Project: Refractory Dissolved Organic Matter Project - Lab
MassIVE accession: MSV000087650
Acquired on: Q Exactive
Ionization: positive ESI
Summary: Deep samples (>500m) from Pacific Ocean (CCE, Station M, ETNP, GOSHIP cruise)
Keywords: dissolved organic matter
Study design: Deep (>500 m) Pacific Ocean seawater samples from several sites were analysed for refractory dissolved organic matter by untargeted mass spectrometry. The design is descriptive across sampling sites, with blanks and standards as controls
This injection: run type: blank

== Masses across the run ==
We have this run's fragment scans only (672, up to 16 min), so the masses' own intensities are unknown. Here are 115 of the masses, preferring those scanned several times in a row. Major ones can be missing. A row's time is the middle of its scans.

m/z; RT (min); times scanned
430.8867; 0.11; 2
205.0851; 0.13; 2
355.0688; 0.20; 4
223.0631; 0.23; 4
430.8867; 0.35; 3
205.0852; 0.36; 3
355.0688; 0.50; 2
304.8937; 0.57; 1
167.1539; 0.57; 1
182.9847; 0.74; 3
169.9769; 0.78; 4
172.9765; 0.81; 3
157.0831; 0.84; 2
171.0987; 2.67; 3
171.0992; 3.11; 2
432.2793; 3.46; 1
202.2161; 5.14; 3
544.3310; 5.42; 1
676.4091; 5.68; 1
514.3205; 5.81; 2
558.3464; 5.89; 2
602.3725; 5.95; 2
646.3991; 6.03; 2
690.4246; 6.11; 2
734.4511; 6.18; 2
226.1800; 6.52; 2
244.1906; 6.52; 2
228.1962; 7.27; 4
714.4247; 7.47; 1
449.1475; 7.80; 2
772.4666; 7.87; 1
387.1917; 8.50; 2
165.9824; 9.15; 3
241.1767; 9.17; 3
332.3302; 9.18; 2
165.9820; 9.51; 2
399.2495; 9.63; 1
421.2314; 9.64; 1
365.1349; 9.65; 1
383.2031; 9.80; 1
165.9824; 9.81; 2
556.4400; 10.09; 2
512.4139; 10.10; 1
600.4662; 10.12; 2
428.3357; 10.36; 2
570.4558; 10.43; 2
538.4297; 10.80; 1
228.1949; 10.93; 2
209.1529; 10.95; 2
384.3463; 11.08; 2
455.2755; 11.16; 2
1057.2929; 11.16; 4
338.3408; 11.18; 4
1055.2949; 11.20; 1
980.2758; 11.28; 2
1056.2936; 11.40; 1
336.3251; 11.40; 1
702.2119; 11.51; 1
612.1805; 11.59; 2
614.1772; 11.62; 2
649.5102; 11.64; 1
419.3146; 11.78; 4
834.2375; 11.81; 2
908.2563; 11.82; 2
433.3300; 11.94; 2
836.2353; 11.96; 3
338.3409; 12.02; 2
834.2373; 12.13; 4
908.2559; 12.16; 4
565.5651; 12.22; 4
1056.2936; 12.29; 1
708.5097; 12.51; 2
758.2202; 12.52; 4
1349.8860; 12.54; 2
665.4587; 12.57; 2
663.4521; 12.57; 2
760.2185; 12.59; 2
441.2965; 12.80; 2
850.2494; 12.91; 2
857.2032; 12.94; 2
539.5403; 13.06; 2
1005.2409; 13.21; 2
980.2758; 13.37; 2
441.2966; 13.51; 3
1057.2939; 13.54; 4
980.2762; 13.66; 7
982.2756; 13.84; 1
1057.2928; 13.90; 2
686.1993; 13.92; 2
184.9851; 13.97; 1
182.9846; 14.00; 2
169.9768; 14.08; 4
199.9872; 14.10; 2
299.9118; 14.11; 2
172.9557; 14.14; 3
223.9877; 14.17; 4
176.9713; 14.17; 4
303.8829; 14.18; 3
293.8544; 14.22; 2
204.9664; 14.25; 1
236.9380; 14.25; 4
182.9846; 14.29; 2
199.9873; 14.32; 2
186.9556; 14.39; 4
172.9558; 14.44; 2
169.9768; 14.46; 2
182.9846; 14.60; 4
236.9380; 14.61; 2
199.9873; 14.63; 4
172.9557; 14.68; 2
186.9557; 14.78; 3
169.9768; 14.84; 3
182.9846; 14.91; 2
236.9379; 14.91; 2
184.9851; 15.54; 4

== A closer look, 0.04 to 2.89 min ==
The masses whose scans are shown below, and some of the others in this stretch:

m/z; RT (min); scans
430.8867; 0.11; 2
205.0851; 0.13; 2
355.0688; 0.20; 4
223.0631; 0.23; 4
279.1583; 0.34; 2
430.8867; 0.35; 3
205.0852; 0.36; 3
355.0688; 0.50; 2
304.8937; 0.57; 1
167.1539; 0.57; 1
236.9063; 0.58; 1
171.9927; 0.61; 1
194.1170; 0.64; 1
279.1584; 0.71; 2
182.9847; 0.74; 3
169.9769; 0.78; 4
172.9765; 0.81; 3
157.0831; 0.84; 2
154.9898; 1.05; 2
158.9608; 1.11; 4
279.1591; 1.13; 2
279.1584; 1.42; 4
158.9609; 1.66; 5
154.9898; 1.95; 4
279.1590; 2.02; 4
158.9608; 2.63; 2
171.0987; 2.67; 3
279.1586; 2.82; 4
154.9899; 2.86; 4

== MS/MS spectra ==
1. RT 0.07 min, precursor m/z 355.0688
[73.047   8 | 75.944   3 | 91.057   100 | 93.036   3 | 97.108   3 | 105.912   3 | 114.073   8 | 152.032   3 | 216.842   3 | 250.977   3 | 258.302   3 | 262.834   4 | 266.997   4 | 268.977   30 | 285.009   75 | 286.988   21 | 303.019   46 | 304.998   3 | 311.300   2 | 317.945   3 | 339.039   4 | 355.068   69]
Reads as siloxane background ion. This scan alone may not settle the call.

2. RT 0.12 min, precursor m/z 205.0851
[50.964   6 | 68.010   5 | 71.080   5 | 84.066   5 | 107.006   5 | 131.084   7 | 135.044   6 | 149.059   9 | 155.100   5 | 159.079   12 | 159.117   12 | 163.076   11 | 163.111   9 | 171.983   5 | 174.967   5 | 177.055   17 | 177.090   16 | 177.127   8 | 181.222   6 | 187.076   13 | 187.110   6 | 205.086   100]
Tentative composition C12H13O3+.

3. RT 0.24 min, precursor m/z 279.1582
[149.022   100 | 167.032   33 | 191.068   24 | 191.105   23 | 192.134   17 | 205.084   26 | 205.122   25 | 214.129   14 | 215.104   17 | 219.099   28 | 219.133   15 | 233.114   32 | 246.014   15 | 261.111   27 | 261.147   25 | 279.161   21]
Ion C16H23O4+, likely [M+H]+ of C16H22O4; structure open. Class: Benzene and substituted derivatives.
Peak assignments: 261.147 C16H21O3+ loss of H2O | 219.099 C13H15O3+ loss of C3H8O | 205.122 C13H17O2+ loss of C3H6O2 | 205.084 C12H13O3+ loss of C4H10O | 191.105 C12H15O2+ loss of C4H8O2 | 191.068 C11H11O3+ loss of C5H12O | 149.022 C8H5O3+
Structure candidates for C16H22O4 [M+H]+, most likely first: 0.10 Dibutyl phthalate, CCCCOC(=O)c1ccccc1C(=O)OCCCC | 0.04 MEHP, CCCCC(CC)COC(=O)c1ccccc1C(=O)O | 0.04 Diisobutyl phthalate, CC(C)COC(=O)c1ccccc1C(=O)OCC(C)C | 0.82 other

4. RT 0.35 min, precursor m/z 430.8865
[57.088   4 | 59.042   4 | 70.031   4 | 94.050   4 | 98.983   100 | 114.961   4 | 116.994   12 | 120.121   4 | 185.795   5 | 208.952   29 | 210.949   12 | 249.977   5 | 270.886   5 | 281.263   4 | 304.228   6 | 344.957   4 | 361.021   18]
Reads as inorganic or metal-containing ion.

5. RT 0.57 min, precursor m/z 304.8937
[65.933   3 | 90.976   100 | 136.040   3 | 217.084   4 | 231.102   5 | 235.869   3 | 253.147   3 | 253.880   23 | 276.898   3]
Reads as inorganic or metal-containing ion.

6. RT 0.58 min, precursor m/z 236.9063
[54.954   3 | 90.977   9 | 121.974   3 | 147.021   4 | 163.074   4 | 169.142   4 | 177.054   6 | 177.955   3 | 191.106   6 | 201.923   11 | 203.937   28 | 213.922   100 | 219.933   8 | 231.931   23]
Reads as inorganic or metal-containing ion.

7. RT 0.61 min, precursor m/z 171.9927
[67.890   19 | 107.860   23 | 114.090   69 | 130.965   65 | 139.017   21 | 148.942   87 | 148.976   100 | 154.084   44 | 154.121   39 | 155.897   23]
Reads as inorganic or metal-containing ion.

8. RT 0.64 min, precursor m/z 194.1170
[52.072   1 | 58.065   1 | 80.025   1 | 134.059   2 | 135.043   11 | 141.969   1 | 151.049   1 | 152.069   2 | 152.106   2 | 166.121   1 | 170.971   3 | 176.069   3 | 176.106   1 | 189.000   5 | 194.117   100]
Ion C11H16NO2+, likely [M+H]+ of C11H15NO2; structure open.
Peak assignments: 194.117 precursor | 176.106 C11H14NO+ loss of H2O | 166.121 C10H16NO+ loss of CO | 152.106 C9H14NO+ loss of C2H2O | 135.043 C8H7O2+ loss of C3H9N | 134.059 C8H8NO+ loss of C3H8O | 80.025 C5H4O+• | 58.065 C3H8N+

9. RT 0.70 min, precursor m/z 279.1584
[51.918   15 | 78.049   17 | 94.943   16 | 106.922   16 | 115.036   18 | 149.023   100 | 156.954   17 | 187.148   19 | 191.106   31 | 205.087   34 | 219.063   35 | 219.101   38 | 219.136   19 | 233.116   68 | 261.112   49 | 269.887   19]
[M+H]+ of C16H22O4; a weak lead is Dibutyl phthalate, CCCCOC(=O)c1ccccc1C(=O)OCCCC or something close to it. Class: Benzene and substituted derivatives.
Peak assignments: 233.116 C14H17O3+ loss of C2H6O | 219.136 C14H19O2+ loss of C2H4O2 | 219.101 C13H15O3+ loss of C3H8O | 191.106 C12H15O2+ loss of C4H8O2 | 187.148 C14H19+ loss of C2H4O4 | 149.023 C8H5O3+
Structure candidates for C16H22O4 [M+H]+, most likely first: 0.43 Dibutyl phthalate, CCCCOC(=O)c1ccccc1C(=O)OCCCC | 0.04 Butyl isobutyl phthalate, CCCCOC(=O)c1ccccc1C(=O)OCC(C)C | 0.03 Diisobutyl phthalate, CC(C)COC(=O)c1ccccc1C(=O)OCC(C)C | 0.03 Octyl hydrogen phthalate, CCCCCCCCOC(=O)c1ccccc1C(=O)O | 0.47 other

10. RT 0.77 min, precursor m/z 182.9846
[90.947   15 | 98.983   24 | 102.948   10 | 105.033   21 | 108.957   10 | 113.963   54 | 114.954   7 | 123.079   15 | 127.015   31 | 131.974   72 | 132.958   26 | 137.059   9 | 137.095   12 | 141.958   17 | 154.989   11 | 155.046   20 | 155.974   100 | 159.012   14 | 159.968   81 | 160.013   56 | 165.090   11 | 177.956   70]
Reads as inorganic or metal-containing ion.

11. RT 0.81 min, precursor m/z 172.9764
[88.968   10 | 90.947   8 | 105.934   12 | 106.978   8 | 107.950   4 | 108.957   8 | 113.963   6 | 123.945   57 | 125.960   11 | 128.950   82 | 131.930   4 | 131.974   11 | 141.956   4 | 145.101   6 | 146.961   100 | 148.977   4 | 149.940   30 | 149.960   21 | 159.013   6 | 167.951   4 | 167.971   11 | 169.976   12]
Reads as inorganic or metal-containing ion.

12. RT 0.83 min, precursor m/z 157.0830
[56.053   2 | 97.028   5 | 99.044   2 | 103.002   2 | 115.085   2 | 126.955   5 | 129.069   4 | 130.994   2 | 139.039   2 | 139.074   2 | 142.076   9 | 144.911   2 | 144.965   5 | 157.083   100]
Low-mass fragments fit 99.044 C5H7O2+, 97.028 C5H5O2+. Formula: undetermined. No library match.

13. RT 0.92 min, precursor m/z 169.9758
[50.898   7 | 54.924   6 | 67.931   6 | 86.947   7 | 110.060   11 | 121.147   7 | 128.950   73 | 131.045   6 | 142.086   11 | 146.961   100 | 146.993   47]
Reads as inorganic or metal-containing ion.

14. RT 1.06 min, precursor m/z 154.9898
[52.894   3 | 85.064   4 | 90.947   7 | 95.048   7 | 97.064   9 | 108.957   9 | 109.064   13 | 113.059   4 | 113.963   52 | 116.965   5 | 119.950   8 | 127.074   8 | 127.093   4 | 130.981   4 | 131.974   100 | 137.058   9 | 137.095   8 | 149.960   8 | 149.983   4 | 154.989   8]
Reads as inorganic or metal-containing ion.

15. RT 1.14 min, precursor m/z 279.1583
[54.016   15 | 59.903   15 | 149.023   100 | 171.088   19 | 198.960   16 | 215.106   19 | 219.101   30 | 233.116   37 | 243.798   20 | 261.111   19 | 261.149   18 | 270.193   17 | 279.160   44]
Ion C16H23O4+, likely [M+H]+ of C16H22O4; structure open. Class: Benzene and substituted derivatives.
Peak assignments: 279.160 precursor | 233.116 C14H17O3+ loss of C2H6O | 219.101 C13H15O3+ loss of C3H8O | 215.106 C14H15O2+ | 149.023 C8H5O3+

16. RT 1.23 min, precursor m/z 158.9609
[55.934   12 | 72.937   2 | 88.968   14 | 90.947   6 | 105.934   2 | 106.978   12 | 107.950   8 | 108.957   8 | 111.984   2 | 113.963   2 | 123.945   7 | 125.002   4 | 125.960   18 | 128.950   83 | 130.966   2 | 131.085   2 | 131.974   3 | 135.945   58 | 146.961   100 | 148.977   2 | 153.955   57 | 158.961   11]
Reads as inorganic or metal-containing ion.

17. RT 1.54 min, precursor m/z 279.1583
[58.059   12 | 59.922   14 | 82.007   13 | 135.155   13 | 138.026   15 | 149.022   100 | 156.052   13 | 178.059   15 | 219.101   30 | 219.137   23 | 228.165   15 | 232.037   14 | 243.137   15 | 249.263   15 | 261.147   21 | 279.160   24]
The ion is C16H23O4+. Class: Benzene and substituted derivatives.
Peak assignments: 279.160 precursor | 261.147 C16H21O3+ loss of H2O | 243.137 C16H19O2+ loss of 2 H2O | 219.137 C14H19O2+ loss of C2H4O2 | 219.101 C13H15O3+ loss of C3H8O | 149.022 C8H5O3+

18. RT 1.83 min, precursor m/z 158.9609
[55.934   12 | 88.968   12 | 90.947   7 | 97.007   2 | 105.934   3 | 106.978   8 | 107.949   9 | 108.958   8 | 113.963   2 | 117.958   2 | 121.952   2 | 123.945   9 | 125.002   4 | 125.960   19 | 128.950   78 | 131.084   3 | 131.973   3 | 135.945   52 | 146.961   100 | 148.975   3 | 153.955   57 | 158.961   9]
Reads as inorganic or metal-containing ion.

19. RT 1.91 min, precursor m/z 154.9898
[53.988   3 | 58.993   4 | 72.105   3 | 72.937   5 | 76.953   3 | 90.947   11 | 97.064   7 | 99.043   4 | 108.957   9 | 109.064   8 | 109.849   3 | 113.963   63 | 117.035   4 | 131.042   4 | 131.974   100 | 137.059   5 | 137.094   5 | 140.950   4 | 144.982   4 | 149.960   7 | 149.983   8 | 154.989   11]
Reads as inorganic or metal-containing ion.

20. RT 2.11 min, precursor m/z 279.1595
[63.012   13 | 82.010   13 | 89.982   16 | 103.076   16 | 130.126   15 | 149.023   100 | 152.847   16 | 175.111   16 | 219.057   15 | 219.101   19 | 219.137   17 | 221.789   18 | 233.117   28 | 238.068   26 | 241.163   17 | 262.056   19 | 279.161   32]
The ion is C16H23O4+. This scan alone may not settle the call.

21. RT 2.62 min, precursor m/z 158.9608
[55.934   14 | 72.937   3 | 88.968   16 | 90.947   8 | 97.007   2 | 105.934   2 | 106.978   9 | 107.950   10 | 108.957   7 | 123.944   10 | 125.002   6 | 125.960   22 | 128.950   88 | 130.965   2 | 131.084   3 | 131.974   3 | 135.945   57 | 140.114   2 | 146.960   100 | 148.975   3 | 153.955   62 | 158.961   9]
Reads as inorganic or metal-containing ion.

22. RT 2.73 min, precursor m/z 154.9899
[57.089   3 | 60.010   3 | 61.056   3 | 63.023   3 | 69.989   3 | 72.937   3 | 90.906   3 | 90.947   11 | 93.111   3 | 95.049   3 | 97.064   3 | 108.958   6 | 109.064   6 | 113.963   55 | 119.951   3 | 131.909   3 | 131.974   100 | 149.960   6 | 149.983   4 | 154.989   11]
Reads as inorganic or metal-containing ion.

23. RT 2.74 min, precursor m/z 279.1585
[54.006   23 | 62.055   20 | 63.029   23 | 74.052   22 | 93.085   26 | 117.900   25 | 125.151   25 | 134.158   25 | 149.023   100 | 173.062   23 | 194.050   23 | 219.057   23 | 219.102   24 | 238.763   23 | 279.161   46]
Ion C16H23O4+, likely [M+H]+ of C16H22O4; structure open.

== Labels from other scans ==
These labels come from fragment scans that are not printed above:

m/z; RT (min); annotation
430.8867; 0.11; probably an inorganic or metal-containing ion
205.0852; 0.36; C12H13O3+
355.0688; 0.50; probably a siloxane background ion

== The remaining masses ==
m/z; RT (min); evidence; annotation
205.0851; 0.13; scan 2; tentatively C12H13O3+
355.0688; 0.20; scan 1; probably a siloxane background ion
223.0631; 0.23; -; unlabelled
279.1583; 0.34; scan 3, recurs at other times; probably C16H22O4 [M+H]+ (perhaps background, or a peak's tail)
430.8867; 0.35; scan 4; probably an inorganic or metal-containing ion
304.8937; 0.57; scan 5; probably an inorganic or metal-containing ion
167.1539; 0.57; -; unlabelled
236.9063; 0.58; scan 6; probably an inorganic or metal-containing ion
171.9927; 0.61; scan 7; probably an inorganic or metal-containing ion
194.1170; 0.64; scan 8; probably C11H15NO2 [M+H]+
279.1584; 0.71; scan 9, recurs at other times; tentatively Dibutyl phthalate or an isomer, C16H22O4 [M+H]+, usually a lab contaminant (perhaps background, or a peak's tail)
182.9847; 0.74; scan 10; probably an inorganic or metal-containing ion
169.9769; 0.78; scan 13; probably an inorganic or metal-containing ion
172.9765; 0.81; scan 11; probably an inorganic or metal-containing ion
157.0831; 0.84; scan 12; unlabelled
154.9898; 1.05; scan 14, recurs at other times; probably an inorganic or metal-containing ion (perhaps background, or a peak's tail)
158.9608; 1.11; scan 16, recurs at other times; probably an inorganic or metal-containing ion (perhaps background, or a peak's tail)
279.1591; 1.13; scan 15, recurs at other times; probably C16H22O4 [M+H]+ (perhaps background, or a peak's tail)
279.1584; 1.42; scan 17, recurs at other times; C16H23O4+ (perhaps background, or a peak's tail)
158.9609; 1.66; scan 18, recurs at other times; probably an inorganic or metal-containing ion (perhaps background, or a peak's tail)
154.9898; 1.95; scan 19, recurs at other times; probably an inorganic or metal-containing ion (perhaps background, or a peak's tail)
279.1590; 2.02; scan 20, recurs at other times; probably C16H23O4+ (perhaps background, or a peak's tail)
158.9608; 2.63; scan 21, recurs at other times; probably an inorganic or metal-containing ion (perhaps background, or a peak's tail)
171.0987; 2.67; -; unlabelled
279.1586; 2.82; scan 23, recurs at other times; probably C16H22O4 [M+H]+ (perhaps background, or a peak's tail)
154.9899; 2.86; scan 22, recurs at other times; probably an inorganic or metal-containing ion (perhaps background, or a peak's tail)